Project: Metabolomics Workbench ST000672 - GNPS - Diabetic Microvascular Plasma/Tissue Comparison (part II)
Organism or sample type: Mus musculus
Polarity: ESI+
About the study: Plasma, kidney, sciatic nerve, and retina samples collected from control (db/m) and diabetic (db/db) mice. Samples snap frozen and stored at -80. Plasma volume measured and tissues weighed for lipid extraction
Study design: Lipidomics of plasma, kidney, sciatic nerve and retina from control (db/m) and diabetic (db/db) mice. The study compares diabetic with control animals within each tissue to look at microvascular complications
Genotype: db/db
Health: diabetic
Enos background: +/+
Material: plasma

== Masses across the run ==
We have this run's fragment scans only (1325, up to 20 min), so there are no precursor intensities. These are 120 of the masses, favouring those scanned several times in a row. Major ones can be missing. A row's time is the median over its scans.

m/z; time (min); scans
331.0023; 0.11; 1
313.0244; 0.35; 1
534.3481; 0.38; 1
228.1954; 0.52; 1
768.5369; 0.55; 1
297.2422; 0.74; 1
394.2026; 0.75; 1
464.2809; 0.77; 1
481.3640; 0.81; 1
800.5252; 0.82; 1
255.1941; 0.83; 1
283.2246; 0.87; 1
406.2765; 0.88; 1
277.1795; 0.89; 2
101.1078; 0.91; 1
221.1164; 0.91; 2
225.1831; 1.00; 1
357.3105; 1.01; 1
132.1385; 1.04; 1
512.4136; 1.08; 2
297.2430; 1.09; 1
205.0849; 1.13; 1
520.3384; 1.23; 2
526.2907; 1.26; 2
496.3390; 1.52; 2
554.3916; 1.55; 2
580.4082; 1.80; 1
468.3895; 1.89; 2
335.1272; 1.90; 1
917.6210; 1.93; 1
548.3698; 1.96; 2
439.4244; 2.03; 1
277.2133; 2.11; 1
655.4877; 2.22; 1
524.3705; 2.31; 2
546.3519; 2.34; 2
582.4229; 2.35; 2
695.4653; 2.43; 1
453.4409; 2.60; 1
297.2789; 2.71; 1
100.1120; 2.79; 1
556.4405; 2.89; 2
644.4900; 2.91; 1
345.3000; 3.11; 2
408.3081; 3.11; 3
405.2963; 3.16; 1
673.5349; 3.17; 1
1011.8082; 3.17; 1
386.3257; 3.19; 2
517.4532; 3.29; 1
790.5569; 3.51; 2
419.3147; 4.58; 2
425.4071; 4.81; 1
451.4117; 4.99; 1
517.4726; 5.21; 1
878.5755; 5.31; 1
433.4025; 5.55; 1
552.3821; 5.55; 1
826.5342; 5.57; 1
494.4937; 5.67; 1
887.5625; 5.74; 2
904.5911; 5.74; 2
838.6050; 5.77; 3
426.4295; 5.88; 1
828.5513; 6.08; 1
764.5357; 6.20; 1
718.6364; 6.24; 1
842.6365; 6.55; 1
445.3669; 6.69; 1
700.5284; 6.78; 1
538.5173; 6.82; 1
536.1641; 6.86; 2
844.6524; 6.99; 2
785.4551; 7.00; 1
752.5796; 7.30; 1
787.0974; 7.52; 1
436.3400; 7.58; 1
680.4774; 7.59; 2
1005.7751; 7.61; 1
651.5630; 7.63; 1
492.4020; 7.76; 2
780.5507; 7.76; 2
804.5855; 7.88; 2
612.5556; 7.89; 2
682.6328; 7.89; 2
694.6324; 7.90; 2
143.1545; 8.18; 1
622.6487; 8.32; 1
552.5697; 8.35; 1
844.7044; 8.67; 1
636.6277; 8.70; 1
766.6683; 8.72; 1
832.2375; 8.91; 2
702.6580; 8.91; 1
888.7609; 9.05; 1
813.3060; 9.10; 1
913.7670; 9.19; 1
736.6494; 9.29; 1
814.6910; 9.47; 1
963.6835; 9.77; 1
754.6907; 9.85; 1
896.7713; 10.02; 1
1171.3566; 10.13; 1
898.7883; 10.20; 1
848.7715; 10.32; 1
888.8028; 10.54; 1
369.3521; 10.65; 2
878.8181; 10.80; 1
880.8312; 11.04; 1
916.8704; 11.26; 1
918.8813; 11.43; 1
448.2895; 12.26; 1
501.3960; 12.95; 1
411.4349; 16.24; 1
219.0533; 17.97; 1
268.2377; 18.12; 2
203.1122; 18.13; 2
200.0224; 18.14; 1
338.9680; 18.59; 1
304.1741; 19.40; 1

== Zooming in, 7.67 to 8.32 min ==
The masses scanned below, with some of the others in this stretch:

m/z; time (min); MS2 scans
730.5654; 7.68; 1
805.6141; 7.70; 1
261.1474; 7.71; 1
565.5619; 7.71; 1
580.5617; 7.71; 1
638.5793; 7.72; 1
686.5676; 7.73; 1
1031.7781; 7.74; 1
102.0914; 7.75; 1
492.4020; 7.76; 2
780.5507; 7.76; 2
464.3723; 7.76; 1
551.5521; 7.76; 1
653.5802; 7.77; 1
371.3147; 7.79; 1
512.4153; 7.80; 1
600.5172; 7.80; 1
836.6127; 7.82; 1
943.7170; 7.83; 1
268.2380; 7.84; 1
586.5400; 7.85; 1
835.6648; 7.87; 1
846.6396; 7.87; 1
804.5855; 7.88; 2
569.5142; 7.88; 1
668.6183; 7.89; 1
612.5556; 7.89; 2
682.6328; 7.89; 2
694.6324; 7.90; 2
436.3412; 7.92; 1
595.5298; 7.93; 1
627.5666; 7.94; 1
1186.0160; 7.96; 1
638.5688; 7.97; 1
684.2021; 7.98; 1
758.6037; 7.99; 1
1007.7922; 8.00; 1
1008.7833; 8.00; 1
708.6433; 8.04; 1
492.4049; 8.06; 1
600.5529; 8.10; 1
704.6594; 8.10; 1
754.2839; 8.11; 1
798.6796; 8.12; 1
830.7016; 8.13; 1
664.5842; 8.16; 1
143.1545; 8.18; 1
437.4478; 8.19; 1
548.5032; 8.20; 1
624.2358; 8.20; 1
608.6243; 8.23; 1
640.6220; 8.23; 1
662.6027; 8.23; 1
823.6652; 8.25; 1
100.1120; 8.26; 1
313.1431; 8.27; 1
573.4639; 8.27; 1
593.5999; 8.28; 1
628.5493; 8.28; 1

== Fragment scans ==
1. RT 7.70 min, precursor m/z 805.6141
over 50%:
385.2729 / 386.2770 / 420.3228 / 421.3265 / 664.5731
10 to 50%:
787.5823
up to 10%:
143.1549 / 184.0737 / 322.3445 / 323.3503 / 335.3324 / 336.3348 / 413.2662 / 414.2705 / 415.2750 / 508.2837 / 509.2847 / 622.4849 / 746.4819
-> Composition C46H86NaO9+; not identified further. This ion alone may not settle the call. Estimated probability 0.97.
Annotated peaks: 335.3324 = C23H43O+ | 421.3265 = C24H46NaO4+

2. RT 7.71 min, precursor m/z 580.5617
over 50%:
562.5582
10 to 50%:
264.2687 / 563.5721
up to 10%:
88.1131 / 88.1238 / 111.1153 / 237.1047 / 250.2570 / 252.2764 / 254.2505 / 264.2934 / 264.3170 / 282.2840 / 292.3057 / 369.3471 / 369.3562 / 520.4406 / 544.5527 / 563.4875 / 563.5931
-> Fragments with one fitting formula: 88.1131 C5H14N+. Ranked ion formulas (unconfirmed): C37H74NO3+, score 0.21. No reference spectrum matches.

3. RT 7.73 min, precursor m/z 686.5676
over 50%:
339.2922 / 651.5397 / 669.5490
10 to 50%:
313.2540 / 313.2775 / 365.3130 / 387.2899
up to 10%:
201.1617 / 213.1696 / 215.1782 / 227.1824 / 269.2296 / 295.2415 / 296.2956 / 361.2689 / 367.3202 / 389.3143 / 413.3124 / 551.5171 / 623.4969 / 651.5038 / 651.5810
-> Fragments are those of a diacylglycerol. Mass fits DG 18:1_22:5, C43H72O5, as [M+NH4]+.
Annotated peaks: 295.2415 = C22H31+ | 313.2540 = C22H33O+ | 339.2922 = C21H39O3+ | 367.3202 = C23H43O3+ | 387.2899 = C25H39O3+ | 551.5171 = C39H67O+ | 651.5397 = C43H71O4+ | 669.5490 = C43H73O5+

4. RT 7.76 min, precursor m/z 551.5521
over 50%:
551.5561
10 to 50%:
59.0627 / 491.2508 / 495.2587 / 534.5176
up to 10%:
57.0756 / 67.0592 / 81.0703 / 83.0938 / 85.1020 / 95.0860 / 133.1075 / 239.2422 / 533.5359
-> Fragments with one fitting formula: 95.0860 C7H11+, 85.1020 C6H13+, 81.0703 C6H9+. No formula scored well. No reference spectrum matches.

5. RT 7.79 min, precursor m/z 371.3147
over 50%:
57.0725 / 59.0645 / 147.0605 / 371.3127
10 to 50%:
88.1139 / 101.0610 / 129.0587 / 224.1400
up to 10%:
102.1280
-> Fragments with one fitting formula: 102.1280 C6H16N+, 101.0610 C5H9O2+. No formula scored well. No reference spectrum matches.

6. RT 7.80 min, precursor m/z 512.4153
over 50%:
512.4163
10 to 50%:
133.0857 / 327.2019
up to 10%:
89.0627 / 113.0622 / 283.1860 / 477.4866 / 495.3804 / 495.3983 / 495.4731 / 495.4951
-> Tentative composition C26H58NO8+. The call may need more than this one scan. Estimated probability 0.72.
Annotated peaks: 133.0857 = C6H13O3+ | 327.2019 = C14H31O8+ | 512.4163 = precursor
Candidates for C26H54O8 [M+NH4]+, with the chance of each: Dodecylheptaglycol, CCCCCCCCCCCCOCCOCCOCCOCCOCCOCCOCCO, p=39% | not listed, p=61%

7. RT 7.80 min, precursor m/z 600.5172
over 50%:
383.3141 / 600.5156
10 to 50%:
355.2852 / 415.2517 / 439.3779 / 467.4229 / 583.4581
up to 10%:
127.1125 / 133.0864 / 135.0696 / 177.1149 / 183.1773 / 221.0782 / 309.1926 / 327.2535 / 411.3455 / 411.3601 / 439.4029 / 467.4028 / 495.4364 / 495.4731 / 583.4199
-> Lipid: TG 32:0 (C35H66O6, [M+NH4]+). Only the total of carbons and double bonds is known.
Annotated peaks: 127.1125 = C8H15O+ | 327.2535 = C19H35O4+ | 355.2852 = C21H39O4+ | 383.3141 = C23H43O4+ | 411.3455 = C25H47O4+ | 439.3779 = C27H51O4+ | 467.4229 = C33H55O+ | 600.5156 = precursor

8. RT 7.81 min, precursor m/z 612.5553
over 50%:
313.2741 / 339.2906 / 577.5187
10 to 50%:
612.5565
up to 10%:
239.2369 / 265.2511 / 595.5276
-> Fragments are those of a diacylglycerol. Mass fits DG 16:0_18:1, C37H70O5, as [M+NH4]+. Chain lengths come from the fragments; sn-positions and double-bond positions are open.
Annotated peaks: 313.2741 = C19H37O3+ | 339.2906 = C21H39O3+ | 577.5187 = C37H69O4+ | 595.5276 = C37H71O5+ | 612.5565 = precursor

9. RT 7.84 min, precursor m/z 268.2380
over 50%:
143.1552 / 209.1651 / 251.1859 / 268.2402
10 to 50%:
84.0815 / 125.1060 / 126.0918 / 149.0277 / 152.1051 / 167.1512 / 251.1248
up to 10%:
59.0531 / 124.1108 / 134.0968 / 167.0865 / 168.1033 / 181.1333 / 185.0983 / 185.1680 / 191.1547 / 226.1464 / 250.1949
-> Neutral losses: C3H9N to 209.1651. Fragments with one fitting formula: 143.1552 C8H19N2+, 84.0815 C5H10N+. Possible markers: 84.0815 (lysine or pipecolate immonium). No formula scored well. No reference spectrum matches.

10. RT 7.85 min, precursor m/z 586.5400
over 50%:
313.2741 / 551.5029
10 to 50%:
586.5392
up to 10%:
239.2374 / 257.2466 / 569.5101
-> The fragments point to diacylglycerol: DG 16:0_16:0, C35H68O5, [M+NH4]+.
Annotated peaks: 313.2741 = C19H37O3+ | 551.5029 = C35H67O4+ | 569.5101 = C35H69O5+ | 586.5392 = precursor

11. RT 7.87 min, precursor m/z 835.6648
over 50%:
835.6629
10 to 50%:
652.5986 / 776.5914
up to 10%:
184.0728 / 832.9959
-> [M+Na]+ of SM 42:2;O2, C47H93N2O6P. Estimated probability 0.99.
Annotated peaks: 776.5914 = C44H84NNaO6P+ | 835.6629 = precursor

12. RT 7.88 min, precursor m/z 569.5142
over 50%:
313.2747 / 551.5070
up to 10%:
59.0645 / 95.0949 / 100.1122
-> Appears at about the same time as scan 10, and the two masses fit one molecule, C35H68O5, as [M+NH4]+ there and [M+H]+ here. That would make the ion C35H69O5+.
Annotated peaks: 313.2747 = C19H37O3+ | 551.5070 = C35H67O4+

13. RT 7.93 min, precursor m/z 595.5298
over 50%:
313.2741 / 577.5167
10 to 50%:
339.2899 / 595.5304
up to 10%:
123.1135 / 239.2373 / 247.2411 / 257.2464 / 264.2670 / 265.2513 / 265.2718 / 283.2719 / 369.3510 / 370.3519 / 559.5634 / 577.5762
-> Elutes with scan 8, and together they fit one molecule, C37H70O5, as [M+NH4]+ there and [M+H]+ here. The ion is then C37H71O5+.
Annotated peaks: 313.2741 = C19H37O3+ | 339.2899 = C21H39O3+ | 577.5167 = C37H69O4+ | 595.5304 = precursor

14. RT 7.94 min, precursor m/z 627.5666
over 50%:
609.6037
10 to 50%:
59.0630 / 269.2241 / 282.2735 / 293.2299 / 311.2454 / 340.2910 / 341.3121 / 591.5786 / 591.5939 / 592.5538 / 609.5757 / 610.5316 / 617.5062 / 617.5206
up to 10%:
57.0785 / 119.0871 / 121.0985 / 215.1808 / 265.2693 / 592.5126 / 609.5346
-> Tentative composition C37H75N2O5+. This ion alone may not settle the call.

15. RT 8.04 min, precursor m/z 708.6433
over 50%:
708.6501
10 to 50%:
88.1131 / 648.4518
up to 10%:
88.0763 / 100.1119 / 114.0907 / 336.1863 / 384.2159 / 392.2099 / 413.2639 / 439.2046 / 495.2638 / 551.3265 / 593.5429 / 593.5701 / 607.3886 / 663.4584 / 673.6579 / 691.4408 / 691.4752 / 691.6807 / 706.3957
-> Fragments with one fitting formula: 88.1131 C5H14N+, 88.0763 C4H10NO+. No formula scored well. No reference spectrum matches.

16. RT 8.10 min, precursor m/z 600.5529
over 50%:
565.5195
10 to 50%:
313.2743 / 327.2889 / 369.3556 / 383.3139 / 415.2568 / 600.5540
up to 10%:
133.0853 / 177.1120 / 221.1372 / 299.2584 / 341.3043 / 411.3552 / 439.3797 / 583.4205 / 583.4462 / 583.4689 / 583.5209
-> DG 16:0_17:0, C36H70O5, [M+NH4]+; diacylglycerol by its class-specific fragments. Branching and the place of the chain on the backbone are not determined.
Annotated peaks: 299.2584 = C18H35O3+ | 313.2743 = C19H37O3+ | 327.2889 = C20H39O3+ | 341.3043 = C21H41O3+ | 565.5195 = C36H69O4+ | 600.5540 = precursor

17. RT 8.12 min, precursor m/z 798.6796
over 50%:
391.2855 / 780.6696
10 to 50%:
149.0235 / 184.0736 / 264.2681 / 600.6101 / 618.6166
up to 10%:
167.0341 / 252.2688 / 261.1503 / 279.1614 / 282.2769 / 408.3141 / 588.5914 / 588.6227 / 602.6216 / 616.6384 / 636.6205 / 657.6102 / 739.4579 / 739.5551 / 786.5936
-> Likely formula C47H91NO8 ([M+H]+, ion C47H92NO8+). Estimated probability 0.95.
Annotated peaks: 149.0235 = C8H5O3+ | 167.0341 = C8H7O4+ | 264.2681 = C18H34N+ | 279.1614 = C16H23O4+ | 391.2855 = C24H39O4+ | 600.6101 = C41H78NO+ | 618.6166 = C41H80NO2+ | 780.6696 = C47H90NO7+

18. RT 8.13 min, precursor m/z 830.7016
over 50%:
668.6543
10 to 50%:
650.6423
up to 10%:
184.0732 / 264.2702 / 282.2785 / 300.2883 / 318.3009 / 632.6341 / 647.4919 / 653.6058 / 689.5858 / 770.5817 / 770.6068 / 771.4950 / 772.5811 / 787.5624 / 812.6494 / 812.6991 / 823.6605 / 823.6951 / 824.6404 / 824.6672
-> Likely formula C48H95NO9 ([M+H]+, ion C48H96NO9+). Estimated probability 0.93. Class: Sphingolipids.
Annotated peaks: 632.6341 = C42H82NO2+ | 650.6423 = C42H84NO3+ | 668.6543 = C42H86NO4+

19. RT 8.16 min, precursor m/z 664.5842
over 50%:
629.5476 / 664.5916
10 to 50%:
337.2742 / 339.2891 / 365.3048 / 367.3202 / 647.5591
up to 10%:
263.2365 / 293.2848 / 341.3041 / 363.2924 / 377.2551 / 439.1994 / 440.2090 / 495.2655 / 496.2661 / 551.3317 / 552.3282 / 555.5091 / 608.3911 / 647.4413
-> Lipid: DG 38:3 (C41H74O5, [M+NH4]+).
Annotated peaks: 337.2742 = C21H37O3+ | 339.2891 = C21H39O3+ | 365.3048 = C23H41O3+ | 367.3202 = C23H43O3+ | 629.5476 = C41H73O4+ | 647.5591 = C41H75O5+ | 664.5916 = precursor

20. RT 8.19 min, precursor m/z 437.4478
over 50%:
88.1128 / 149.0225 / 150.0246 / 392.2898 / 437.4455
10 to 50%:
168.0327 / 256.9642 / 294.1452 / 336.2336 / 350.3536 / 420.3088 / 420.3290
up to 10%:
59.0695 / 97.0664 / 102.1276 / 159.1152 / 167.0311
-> Fragments with one fitting formula: 97.0664 C6H9O+, 88.1128 C5H14N+. No formula scored well. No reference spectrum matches.

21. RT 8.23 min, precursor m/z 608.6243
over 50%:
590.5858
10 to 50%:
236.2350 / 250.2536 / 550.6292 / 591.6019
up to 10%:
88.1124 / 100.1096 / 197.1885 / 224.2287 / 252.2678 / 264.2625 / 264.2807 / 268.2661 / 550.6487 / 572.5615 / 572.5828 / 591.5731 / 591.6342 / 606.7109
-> Neutral losses: NH3 to 591.6019. Fragments with one fitting formula: 88.1124 C5H14N+. No formula scored well. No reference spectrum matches.

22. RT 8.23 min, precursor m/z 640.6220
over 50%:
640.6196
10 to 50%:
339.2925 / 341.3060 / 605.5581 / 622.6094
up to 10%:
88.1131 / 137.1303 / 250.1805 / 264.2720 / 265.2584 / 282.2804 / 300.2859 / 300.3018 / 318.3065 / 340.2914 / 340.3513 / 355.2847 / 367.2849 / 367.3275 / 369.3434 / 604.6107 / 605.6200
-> Likely formula C40H81NO4 ([M+H]+, ion C40H82NO4+). Estimated probability 0.73. Class: Sphingolipids.
Annotated peaks: 88.1131 = C5H14N+ | 282.2804 = C18H36NO+ | 341.3060 = C21H41O3+ | 622.6094 = C40H80NO3+ | 640.6196 = precursor

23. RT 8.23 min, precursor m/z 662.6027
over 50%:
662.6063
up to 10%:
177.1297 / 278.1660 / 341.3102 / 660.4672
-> Elutes with scan 22, and together they fit one molecule, C40H81NO4, as [M+H]+ there and [M+Na]+ here. So this ion is probably C40H81NNaO4+.

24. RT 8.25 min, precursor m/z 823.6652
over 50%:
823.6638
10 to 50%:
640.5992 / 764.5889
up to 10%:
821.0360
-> Likely formula C46H93N2O6P ([M+Na]+, ion C46H93N2NaO6P+). Estimated probability 0.99. Class: Sphingolipids.
Annotated peaks: 764.5889 = C43H84NNaO6P+ | 823.6638 = precursor

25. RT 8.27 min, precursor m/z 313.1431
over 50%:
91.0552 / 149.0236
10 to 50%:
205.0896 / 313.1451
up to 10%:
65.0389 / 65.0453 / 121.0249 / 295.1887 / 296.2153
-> Likely Benzyl butyl phthalate, CCCCOC(=O)c1ccccc1C(=O)OCc1ccccc1 or a close isomer (C19H20O4, [M+H]+). Estimated probability 0.81. Class: Benzene and substituted derivatives.
Annotated peaks: 91.0552 = C7H7+ | 149.0236 = C8H5O3+ | 313.1451 = precursor
Candidates for C19H20O4 [M+H]+, with the chance of each: Benzyl butyl phthalate, CCCCOC(=O)c1ccccc1C(=O)OCc1ccccc1, p=45% | not listed, p=55%

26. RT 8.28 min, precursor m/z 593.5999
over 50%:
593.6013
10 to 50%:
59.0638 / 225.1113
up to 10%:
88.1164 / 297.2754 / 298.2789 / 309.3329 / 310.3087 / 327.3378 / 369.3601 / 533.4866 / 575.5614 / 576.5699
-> Tentative composition C38H77N2O2+. This scan alone may not settle the call.

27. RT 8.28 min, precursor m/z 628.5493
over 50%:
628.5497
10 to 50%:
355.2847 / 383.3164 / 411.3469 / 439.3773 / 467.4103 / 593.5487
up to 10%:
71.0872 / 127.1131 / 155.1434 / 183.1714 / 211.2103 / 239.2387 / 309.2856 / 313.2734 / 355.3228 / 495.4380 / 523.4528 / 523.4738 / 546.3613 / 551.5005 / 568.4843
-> triacylglycerol; TG 34:0; C37H70O6; [M+NH4]+.
Annotated peaks: 127.1131 = C8H15O+ | 313.2734 = C19H37O3+ | 355.2847 = C21H39O4+ | 355.3228 = C22H43O3+ | 383.3164 = C23H43O4+ | 411.3469 = C25H47O4+ | 439.3773 = C27H51O4+ | 467.4103 = C29H55O4+ | 495.4380 = C31H59O4+ | 628.5497 = precursor

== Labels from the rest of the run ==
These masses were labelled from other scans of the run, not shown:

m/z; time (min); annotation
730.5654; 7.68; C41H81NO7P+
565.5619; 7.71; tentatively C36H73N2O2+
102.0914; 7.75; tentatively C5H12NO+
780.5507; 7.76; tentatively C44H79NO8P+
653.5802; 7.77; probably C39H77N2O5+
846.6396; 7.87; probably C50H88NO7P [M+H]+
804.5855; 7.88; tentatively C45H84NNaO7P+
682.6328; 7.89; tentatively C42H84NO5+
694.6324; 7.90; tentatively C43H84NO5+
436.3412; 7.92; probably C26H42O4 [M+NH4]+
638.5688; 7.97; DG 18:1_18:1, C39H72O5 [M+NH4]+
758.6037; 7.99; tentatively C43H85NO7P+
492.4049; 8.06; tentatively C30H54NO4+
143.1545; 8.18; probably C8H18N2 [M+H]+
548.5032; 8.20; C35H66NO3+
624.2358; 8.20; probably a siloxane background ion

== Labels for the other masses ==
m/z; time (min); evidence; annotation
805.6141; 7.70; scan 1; probably C46H86NaO9+
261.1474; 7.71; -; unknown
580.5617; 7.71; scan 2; unknown
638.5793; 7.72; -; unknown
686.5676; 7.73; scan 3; DG 18:1_22:5, C43H72O5 [M+NH4]+
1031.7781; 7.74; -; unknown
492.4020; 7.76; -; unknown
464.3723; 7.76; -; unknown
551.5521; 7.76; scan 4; unknown
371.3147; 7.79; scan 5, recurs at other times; unknown (perhaps background, or a peak's tail)
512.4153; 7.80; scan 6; tentatively C26H58NO8+
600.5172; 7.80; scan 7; TG 32:0, C35H66O6 [M+NH4]+
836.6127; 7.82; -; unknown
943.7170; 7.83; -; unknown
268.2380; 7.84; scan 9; unknown
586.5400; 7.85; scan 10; DG 16:0_16:0, C35H68O5 [M+NH4]+
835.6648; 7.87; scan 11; SM 42:2;O2, C47H93N2O6P [M+Na]+
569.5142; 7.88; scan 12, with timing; probably [M+H]+ of the molecule that gives 586.5400 (DG 16:0_16:0)
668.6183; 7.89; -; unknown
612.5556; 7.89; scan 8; DG 16:0_18:1, C37H70O5 [M+NH4]+
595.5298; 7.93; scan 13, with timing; probably [M+H]+ of the molecule that gives 612.5556 (DG 16:0_18:1)
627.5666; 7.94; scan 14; tentatively C37H75N2O5+
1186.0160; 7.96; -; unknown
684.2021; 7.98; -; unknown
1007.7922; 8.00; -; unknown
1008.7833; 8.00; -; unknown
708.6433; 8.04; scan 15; unknown
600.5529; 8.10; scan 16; DG 16:0_17:0, C36H70O5 [M+NH4]+
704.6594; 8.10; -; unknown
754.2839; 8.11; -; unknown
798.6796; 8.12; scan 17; probably C47H91NO8 [M+H]+
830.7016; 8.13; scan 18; probably C48H95NO9 [M+H]+
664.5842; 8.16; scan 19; DG 38:3, C41H74O5 [M+NH4]+
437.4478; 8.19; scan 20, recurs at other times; unknown (perhaps background, or a peak's tail)
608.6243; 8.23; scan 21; unknown
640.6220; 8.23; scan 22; probably C40H81NO4 [M+H]+
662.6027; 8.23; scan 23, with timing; probably [M+Na]+ of the molecule that gives 640.6220 (C40H81NO4)
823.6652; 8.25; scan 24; probably C46H93N2O6P [M+Na]+
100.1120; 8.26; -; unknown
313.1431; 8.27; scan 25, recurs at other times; likely Benzyl butyl phthalate or an isomer, C19H20O4 [M+H]+, usually a lab contaminant (perhaps background, or a peak's tail)
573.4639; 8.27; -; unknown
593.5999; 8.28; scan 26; tentatively C38H77N2O2+
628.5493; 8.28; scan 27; TG 34:0, C37H70O6 [M+NH4]+

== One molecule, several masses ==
- At 7.85 min, 2 masses probably come from one molecule, DG 16:0_16:0 (C35H68O5): 586.5400 [M+NH4]+ and 569.5142 [M+H]+.
- At 7.89 min, 2 masses probably come from one molecule, DG 16:0_18:1 (C37H70O5): 612.5556 [M+NH4]+ and 595.5298 [M+H]+.
- At 8.23 min, 2 masses probably come from one molecule, C40H81NO4: 640.6220 [M+H]+ and 662.6027 [M+Na]+.